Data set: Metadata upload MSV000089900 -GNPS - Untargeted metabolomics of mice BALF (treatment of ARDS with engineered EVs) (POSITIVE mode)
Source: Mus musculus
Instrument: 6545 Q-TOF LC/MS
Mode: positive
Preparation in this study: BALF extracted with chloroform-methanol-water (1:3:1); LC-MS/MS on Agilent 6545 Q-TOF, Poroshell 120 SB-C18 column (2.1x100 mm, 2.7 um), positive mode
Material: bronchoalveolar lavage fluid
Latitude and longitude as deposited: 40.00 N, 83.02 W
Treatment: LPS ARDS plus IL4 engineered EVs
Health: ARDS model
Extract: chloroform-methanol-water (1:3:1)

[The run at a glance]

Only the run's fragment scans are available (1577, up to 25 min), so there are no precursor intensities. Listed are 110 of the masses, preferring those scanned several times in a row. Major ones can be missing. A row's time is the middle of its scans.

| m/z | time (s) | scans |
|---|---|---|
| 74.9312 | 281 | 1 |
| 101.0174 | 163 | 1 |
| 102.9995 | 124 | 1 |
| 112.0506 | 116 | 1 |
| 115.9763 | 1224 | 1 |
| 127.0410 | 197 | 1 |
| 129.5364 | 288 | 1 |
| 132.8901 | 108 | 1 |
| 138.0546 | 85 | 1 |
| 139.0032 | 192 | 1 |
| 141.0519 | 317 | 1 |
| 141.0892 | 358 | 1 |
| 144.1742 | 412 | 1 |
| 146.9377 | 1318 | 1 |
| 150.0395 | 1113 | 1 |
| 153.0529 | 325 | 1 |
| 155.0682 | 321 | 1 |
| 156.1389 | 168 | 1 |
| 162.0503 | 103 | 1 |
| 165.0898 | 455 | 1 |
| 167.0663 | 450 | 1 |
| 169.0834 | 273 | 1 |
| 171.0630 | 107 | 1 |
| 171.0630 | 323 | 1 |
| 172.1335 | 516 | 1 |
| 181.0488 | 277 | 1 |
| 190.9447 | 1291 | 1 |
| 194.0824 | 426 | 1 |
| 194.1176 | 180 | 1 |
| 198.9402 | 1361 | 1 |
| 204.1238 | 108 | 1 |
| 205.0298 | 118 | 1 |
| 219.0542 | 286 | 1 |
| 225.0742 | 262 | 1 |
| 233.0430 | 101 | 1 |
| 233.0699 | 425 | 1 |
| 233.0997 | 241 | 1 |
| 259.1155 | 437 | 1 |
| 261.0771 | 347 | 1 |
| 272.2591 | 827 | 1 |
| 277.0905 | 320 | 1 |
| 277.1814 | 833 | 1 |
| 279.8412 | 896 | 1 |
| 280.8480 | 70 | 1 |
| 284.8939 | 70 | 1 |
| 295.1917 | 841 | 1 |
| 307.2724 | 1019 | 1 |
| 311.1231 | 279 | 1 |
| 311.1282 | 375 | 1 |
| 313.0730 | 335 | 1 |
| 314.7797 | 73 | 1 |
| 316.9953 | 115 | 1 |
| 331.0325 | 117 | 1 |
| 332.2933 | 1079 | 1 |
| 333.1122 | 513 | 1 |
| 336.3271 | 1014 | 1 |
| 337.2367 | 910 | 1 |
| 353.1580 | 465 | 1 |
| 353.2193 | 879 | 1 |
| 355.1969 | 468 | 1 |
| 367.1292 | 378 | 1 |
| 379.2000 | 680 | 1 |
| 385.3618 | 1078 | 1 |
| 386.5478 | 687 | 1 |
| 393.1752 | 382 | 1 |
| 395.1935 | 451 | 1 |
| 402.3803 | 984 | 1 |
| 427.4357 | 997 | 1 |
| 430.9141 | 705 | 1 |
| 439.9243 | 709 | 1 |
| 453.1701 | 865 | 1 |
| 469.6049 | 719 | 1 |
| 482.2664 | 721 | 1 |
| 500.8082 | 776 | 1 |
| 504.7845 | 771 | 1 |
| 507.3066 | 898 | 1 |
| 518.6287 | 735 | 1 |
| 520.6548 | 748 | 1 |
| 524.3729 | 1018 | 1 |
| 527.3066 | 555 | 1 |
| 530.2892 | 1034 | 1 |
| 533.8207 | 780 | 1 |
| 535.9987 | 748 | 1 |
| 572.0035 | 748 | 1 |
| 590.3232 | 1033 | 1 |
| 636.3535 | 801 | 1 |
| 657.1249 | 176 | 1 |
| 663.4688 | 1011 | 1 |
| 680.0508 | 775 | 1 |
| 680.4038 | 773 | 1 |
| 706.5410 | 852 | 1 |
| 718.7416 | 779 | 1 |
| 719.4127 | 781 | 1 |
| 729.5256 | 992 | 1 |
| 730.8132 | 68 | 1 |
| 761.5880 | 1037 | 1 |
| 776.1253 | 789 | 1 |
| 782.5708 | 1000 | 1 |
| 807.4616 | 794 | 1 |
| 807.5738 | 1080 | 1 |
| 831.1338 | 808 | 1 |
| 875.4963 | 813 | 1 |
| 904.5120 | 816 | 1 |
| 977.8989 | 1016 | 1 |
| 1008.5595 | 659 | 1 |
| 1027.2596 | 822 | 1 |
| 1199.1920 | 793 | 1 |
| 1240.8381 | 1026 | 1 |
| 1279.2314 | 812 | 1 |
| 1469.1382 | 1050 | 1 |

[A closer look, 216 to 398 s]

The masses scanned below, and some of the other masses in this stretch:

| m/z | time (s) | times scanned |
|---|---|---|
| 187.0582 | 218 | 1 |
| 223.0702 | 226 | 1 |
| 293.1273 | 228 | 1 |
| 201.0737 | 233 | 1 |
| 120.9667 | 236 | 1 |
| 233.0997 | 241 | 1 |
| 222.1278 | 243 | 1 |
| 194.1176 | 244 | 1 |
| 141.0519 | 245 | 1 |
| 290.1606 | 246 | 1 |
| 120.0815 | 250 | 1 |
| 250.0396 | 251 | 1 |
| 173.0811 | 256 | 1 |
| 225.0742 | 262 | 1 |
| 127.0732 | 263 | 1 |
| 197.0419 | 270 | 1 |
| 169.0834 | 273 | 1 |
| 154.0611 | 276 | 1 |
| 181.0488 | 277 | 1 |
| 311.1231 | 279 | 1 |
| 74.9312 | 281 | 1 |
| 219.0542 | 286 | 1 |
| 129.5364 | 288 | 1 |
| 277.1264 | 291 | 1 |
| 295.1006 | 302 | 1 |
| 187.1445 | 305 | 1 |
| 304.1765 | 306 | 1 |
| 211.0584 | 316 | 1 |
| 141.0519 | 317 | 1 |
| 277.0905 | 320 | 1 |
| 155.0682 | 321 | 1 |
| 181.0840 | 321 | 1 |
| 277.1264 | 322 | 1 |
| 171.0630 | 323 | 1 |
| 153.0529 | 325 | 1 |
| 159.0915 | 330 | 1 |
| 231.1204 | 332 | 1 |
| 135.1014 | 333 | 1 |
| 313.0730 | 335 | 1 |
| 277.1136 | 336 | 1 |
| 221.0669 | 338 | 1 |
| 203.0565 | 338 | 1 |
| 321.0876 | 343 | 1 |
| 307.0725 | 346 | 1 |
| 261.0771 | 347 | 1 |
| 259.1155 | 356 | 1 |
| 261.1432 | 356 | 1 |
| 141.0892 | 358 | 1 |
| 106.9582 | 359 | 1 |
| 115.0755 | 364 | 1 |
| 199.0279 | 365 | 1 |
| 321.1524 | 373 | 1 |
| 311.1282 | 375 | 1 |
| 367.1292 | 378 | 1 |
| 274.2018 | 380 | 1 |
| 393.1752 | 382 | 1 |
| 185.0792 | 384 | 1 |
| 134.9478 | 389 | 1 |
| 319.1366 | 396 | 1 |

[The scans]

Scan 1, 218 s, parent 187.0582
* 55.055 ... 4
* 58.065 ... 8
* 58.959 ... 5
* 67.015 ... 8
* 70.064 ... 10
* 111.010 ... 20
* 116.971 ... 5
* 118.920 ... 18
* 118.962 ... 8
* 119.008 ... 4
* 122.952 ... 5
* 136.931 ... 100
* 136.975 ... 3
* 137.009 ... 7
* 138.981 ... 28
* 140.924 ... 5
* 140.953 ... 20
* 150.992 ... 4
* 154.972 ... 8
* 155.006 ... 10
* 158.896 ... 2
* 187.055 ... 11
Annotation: Formula: undetermined. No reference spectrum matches.

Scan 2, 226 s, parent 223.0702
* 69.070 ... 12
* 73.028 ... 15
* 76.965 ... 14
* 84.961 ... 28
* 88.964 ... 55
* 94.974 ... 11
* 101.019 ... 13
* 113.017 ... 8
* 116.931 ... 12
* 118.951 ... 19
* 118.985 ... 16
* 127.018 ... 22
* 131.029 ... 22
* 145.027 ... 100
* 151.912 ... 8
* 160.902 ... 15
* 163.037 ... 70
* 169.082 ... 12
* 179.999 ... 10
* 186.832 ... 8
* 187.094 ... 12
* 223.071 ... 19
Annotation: Mass differences fit HCl to 187.094. Formula: undetermined. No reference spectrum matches.

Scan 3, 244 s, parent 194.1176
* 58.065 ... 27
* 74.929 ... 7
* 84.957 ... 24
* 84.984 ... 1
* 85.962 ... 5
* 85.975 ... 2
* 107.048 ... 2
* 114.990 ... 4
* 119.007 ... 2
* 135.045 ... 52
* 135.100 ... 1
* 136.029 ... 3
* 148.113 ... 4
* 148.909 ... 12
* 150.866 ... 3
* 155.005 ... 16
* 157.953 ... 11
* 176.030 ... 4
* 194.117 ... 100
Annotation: The ion is C11H16NO2+. Confidence 1.00.
Chance of each structure for C11H16NO2 [M]+:
30% (4-carboxyphenyl)methyl-trimethylazanium, C[N+](C)(C)Cc1ccc(C(=O)O)cc1
5% (3-carboxyphenyl)methyl-trimethylazanium, C[N+](C)(C)Cc1cccc(C(=O)O)c1
65% not listed
Peak assignments:
194.117 = C11H16NO2+ precursor
148.113 = C10H14N+ (CH2O2 lost)
135.045 = C8H7O2+ (C3H9N lost)
58.065 = C3H8N+ (C8H8O2 lost)

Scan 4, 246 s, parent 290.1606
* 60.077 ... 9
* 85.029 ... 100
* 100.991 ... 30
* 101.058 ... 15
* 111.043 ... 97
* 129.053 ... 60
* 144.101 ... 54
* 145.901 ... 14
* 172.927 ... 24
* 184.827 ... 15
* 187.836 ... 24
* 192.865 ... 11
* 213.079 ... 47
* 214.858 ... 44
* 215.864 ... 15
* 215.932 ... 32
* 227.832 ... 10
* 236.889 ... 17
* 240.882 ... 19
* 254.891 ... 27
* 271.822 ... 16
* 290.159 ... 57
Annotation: CAR 6:1;O2, C13H23NO6, [M+H]+; acylcarnitine by its class-specific fragments.
Peak assignments:
290.159 = C13H24NO6+ precursor
144.101 = C7H14NO2+ (C6H10O4 lost)
129.053 = C6H9O3+ (C7H15NO3 lost)
111.043 = C6H7O2+ (C7H17NO4 lost)
85.029 = C4H5O2+

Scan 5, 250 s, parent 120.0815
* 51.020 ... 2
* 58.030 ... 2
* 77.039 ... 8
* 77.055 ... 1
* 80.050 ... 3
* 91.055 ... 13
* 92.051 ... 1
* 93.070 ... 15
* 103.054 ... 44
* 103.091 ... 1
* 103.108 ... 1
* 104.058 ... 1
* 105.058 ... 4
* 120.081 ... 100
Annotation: The ion is C8H10N+. Confidence 1.00.
Peak assignments:
120.081 = C8H10N+ precursor
103.054 = C8H7+ (NH3 lost)
93.070 = C7H9+ (HCN lost)
91.055 = C7H7+ (CH3N lost)
80.050 = C5H6N+ (C3H4 lost)
77.039 = C6H5+ (C2H5N lost)

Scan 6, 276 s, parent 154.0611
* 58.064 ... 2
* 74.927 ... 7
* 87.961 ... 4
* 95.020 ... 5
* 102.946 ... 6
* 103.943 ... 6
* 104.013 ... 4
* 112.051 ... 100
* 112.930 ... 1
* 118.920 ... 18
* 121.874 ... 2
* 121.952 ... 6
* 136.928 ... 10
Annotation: Likely formula C6H7N3O2 ([M+H]+, ion C6H8N3O2+). Confidence 0.79.
Peak assignments:
112.051 = C4H6N3O+ (C2H2O lost)

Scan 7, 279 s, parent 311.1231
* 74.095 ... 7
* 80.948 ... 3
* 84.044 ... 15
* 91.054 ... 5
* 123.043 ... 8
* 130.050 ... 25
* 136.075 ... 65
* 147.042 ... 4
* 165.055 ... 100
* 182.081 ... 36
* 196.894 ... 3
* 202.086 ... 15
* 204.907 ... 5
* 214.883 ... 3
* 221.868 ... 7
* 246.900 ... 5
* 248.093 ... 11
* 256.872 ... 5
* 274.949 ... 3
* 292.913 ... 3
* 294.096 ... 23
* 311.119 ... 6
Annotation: [M+H]+ of C14H18N2O6. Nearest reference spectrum Glutamyltyrosine, NC(CCC(O)=NC(Cc1ccc(O)cc1)C(=O)O)C(=O)O; the fit is partial, so an isomer is as likely.
Peak assignments:
294.096 = C14H16NO6+ (NH3 lost)
248.093 = C13H14NO4+ (CH5NO2 lost)
202.086 = C12H12NO2+ (C2H7NO4 lost)
182.081 = C9H12NO3+ (C5H7NO3 lost)
165.055 = C9H9O3+ (C5H10N2O3 lost)
147.042 = C4H7N2O4+ (C10H12O2 lost)
136.075 = C8H10NO+ (C6H9NO5 lost)
130.050 = C5H8NO3+ (C9H11NO3 lost)
123.043 = C7H7O2+ (C7H12N2O4 lost)
84.044 = C4H6NO+

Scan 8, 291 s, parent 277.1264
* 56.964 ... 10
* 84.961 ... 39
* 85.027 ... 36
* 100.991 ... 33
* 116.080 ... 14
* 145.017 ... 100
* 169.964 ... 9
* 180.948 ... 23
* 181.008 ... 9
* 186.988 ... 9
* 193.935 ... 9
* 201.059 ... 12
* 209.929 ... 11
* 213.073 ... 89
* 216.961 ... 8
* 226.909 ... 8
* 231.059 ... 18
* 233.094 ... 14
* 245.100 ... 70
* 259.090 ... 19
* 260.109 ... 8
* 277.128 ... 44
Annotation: Mass differences fit CH4O to 245.100. Formula: undetermined. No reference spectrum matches.

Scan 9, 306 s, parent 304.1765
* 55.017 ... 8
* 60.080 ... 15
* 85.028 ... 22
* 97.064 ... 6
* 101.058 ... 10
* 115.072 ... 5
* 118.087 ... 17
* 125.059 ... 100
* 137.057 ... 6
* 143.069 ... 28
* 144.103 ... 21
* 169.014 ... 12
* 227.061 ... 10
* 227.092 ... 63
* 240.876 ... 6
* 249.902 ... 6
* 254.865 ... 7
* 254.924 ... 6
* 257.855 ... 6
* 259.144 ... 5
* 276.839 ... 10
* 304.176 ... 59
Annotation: Likely formula C14H25NO6 ([M+H]+, ion C14H26NO6+). Confidence 0.91. Class: Fatty Acyls.
Peak assignments:
304.176 = C14H26NO6+ precursor
227.092 = C11H15O5+
144.103 = C7H14NO2+ (C7H12O4 lost)
143.069 = C7H11O3+ (C7H15NO3 lost)
125.059 = C7H9O2+ (C7H17NO4 lost)
118.087 = C5H12NO2+ (C9H14O4 lost)
101.058 = C5H9O2+
97.064 = C6H9O+
85.028 = C4H5O2+
60.080 = C3H10N+
55.017 = C3H3O+

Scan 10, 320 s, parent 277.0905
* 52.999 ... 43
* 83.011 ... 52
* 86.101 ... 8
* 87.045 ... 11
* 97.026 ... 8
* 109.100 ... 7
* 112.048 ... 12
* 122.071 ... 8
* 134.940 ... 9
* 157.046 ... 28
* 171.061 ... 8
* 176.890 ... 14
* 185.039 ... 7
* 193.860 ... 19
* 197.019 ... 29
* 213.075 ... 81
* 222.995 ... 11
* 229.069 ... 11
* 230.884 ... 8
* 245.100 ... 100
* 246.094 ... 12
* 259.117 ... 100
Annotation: Mass differences fit CH2O2 + H2O to 213.075. Formula: undetermined. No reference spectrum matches.

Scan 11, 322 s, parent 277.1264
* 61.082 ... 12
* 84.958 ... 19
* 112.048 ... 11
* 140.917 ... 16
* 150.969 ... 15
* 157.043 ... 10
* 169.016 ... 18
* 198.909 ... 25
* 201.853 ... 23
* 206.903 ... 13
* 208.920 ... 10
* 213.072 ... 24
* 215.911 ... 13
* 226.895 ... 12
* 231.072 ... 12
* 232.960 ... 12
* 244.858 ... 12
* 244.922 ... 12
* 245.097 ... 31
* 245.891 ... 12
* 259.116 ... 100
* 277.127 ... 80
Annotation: Mass differences fit H2O to 259.116, CH4O to 245.097. Formula: undetermined. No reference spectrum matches.

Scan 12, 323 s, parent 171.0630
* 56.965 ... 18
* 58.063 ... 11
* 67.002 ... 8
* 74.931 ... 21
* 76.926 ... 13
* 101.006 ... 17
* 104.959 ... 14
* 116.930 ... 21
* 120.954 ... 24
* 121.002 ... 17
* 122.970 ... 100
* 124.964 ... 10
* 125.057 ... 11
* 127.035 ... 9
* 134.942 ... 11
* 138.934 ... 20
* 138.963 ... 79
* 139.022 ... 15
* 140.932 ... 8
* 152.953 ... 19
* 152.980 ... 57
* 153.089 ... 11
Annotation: Reads as inorganic or metal-containing ion. Confidence 0.80.

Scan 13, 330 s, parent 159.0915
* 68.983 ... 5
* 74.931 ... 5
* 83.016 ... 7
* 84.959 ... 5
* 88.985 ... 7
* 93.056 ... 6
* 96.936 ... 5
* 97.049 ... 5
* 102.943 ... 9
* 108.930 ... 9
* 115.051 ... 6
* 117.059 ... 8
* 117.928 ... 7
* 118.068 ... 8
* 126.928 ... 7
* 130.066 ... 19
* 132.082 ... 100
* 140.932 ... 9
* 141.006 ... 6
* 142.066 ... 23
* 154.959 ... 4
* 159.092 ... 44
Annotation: Likely formula C10H10N2 ([M+H]+, ion C10H11N2+). Confidence 0.97.
Chance of each structure for C10H10N2 [M+H]+:
26% 1,5-Naphthalenediamine, Nc1cccc2c(N)cccc12
23% naphthalene-2,7-diamine, Nc1ccc2ccc(N)cc2c1
51% not listed
Peak assignments:
159.092 = C10H11N2+ precursor
142.066 = C10H8N+ (NH3 lost)
132.082 = C9H10N+ (HCN lost)
130.066 = C9H8N+ (CH3N lost)

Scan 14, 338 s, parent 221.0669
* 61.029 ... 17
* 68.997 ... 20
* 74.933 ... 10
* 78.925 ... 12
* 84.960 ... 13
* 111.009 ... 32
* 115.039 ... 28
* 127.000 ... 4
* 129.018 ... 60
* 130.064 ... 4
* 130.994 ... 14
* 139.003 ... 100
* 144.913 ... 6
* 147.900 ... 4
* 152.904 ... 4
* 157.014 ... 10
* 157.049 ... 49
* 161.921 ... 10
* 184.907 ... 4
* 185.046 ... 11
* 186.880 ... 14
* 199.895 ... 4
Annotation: Likely formula C8H12O7 ([M+H]+, ion C8H13O7+). Confidence 0.93.
Chance of each structure for C8H12O7 [M+H]+:
40% 2-(2-ethoxy-2-oxoethyl)-2-hydroxybutanedioic acid, CCOC(=O)CC(O)(CC(=O)O)C(=O)O
4% Citronensauredimethylester, COC(=O)CC(O)(CC(=O)OC)C(=O)O
3% 3-ethoxycarbonyl-3-hydroxypentanedioic acid, CCOC(=O)C(O)(CC(=O)O)CC(=O)O
53% not listed
Peak assignments:
185.046 = C8H9O5+ (2 H2O lost)
157.049 = C7H9O4+ (CH2O2 + H2O lost)
157.014 = C6H5O5+
129.018 = C5H5O4+ (C3H8O3 lost)
115.039 = C5H7O3+ (C3H6O4 lost)
111.009 = C5H3O3+
68.997 = C3HO2+ (C5H12O5 lost)
61.029 = C2H5O2+ (C6H8O5 lost)

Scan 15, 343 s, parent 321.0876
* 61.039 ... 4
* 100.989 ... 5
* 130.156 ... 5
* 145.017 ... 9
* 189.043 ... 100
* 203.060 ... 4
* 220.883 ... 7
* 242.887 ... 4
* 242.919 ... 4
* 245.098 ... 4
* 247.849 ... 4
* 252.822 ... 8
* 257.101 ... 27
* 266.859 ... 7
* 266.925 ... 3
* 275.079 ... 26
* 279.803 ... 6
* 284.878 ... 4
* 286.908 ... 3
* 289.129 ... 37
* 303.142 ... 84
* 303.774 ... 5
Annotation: Mass differences fit CH2O2 to 275.079, C5H8O4 to 189.043. Formula: undetermined. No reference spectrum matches.

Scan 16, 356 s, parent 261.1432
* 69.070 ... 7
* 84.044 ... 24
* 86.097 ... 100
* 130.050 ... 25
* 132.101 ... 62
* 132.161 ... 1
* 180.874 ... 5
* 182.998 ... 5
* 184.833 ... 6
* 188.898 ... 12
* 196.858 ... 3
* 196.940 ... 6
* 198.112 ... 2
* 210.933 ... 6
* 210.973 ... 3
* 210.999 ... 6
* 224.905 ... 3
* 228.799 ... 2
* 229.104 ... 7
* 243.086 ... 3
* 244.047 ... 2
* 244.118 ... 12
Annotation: Formula C11H20N2O5, ion [M+H]+. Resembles gamma-Glutamylleucine (CC(C)CC(NC(=O)CCC(N)C(=O)O)C(=O)O) but not peak for peak; possibly an isomer.
Peak assignments:
244.118 = C11H18NO5+ (NH3 lost)
198.112 = C10H16NO3+ (CH5NO2 lost)
132.101 = C6H14NO2+ (C5H7NO3 lost)
130.050 = C5H8NO3+ (C6H13NO2 lost)
86.097 = C5H12N+ (C6H9NO5 lost)
84.044 = C4H6NO+ (C7H15NO4 lost)

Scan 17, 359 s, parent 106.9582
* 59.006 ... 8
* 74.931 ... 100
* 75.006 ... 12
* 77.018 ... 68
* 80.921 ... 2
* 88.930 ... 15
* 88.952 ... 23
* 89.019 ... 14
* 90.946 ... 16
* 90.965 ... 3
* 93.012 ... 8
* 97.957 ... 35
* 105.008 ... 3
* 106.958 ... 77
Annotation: Mass differences fit CH4O to 74.931. Formula: undetermined. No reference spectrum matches.

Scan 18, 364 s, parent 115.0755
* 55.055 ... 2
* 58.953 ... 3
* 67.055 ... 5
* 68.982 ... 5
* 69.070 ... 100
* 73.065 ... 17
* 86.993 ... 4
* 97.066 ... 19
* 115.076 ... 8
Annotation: Likely formula C6H10O2 ([M+H]+, ion C6H11O2+). Confidence 0.94. Class: Lactones.
Chance of each structure for C6H10O2 [M+H]+:
38% Caprolactone, O=C1CCCCCO1
7% 5-Hexanolide, CC1CCCC(=O)O1
5% Gamma-Caprolactone, CCC1CCC(=O)O1
50% not listed
Peak assignments:
115.076 = C6H11O2+ precursor
97.066 = C6H9O+ (H2O lost)
73.065 = C4H9O+ (C2H2O lost)
69.070 = C5H9+ (CH2O2 lost)
67.055 = C5H7+ (CH4O2 lost)

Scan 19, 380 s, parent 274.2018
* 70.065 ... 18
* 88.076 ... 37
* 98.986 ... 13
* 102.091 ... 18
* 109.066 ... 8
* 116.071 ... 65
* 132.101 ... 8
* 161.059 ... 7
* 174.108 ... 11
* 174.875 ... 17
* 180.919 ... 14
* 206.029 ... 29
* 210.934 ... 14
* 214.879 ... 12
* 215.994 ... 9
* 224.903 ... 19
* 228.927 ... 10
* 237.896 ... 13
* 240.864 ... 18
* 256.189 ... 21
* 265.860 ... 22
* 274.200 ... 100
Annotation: Tentative composition C14H28NO4+.

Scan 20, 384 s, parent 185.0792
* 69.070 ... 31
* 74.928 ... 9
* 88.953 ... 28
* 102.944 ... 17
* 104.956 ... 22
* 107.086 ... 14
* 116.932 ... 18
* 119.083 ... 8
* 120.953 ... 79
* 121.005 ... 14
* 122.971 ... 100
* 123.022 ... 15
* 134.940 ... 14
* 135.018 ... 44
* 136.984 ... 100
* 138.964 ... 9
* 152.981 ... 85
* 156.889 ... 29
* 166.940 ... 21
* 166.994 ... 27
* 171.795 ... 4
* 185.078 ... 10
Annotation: Formula: undetermined. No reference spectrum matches.

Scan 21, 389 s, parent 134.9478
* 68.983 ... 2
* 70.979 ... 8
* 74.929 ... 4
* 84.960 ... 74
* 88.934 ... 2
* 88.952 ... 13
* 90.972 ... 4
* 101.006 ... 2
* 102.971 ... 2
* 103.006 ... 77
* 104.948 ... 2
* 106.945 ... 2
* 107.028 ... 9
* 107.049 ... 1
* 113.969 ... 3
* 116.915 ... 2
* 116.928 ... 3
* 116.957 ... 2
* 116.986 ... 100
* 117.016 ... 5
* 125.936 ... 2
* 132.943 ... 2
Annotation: Reads as inorganic or metal-containing ion. Confidence 0.80.

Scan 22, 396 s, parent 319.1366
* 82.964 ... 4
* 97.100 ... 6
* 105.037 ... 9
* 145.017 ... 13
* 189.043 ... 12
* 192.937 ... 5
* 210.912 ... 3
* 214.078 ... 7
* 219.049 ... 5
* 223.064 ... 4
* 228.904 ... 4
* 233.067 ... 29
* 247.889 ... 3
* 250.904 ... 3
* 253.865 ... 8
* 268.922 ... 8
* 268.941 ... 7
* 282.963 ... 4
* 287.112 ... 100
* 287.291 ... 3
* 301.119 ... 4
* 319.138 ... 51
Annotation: Mass differences fit CH4O to 287.112. Formula: undetermined. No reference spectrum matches.

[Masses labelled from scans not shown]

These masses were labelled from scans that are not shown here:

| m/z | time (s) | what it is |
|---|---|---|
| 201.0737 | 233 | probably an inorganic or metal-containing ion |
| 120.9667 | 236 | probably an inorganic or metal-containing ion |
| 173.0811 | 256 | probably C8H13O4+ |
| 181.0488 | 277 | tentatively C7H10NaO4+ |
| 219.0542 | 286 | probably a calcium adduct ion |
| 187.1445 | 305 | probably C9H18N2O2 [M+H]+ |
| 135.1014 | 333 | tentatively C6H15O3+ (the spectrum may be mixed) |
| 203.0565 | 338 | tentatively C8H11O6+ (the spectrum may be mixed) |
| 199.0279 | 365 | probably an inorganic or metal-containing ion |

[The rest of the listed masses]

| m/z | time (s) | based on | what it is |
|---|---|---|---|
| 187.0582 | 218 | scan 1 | unknown |
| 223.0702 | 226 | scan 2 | unknown |
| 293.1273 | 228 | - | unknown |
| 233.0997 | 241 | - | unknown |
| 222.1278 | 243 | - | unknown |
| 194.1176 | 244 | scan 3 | C11H16NO2+ |
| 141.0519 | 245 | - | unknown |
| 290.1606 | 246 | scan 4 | CAR 6:1;O2, C13H23NO6 [M+H]+ |
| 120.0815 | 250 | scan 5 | C8H10N+ |
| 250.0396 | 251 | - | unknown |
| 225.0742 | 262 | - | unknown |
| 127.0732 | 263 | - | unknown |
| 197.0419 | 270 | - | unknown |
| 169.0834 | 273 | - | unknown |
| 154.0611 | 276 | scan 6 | probably C6H7N3O2 [M+H]+ |
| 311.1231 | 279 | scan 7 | tentatively Glutamyltyrosine or an isomer, C14H18N2O6 [M+H]+ |
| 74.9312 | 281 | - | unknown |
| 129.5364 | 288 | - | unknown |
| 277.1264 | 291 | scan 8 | unknown |
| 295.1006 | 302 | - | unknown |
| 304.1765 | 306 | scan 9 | probably C14H25NO6 [M+H]+ |
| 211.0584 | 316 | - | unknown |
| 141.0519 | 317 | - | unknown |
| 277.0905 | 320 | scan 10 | unknown |
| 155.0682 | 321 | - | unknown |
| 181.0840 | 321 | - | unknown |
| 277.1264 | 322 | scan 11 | unknown |
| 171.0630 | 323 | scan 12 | probably an inorganic or metal-containing ion |
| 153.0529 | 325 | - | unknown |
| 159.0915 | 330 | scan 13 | probably C10H10N2 [M+H]+ |
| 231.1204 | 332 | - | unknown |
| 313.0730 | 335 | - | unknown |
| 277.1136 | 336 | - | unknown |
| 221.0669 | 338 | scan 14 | probably C8H12O7 [M+H]+ |
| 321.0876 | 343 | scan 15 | unknown |
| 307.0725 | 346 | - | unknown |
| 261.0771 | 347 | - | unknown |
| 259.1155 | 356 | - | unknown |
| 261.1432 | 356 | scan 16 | tentatively gamma-Glutamylleucine or an isomer, C11H20N2O5 [M+H]+ |
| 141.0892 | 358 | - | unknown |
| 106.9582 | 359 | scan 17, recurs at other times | unknown (perhaps background, or a peak's tail) |
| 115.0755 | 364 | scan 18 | probably C6H10O2 [M+H]+ |
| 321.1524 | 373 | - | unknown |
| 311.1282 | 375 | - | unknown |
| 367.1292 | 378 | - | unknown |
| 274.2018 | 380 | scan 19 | tentatively C14H28NO4+ |
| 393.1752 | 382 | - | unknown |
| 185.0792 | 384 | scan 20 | unknown |
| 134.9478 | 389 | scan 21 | probably an inorganic or metal-containing ion |
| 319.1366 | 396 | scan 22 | unknown |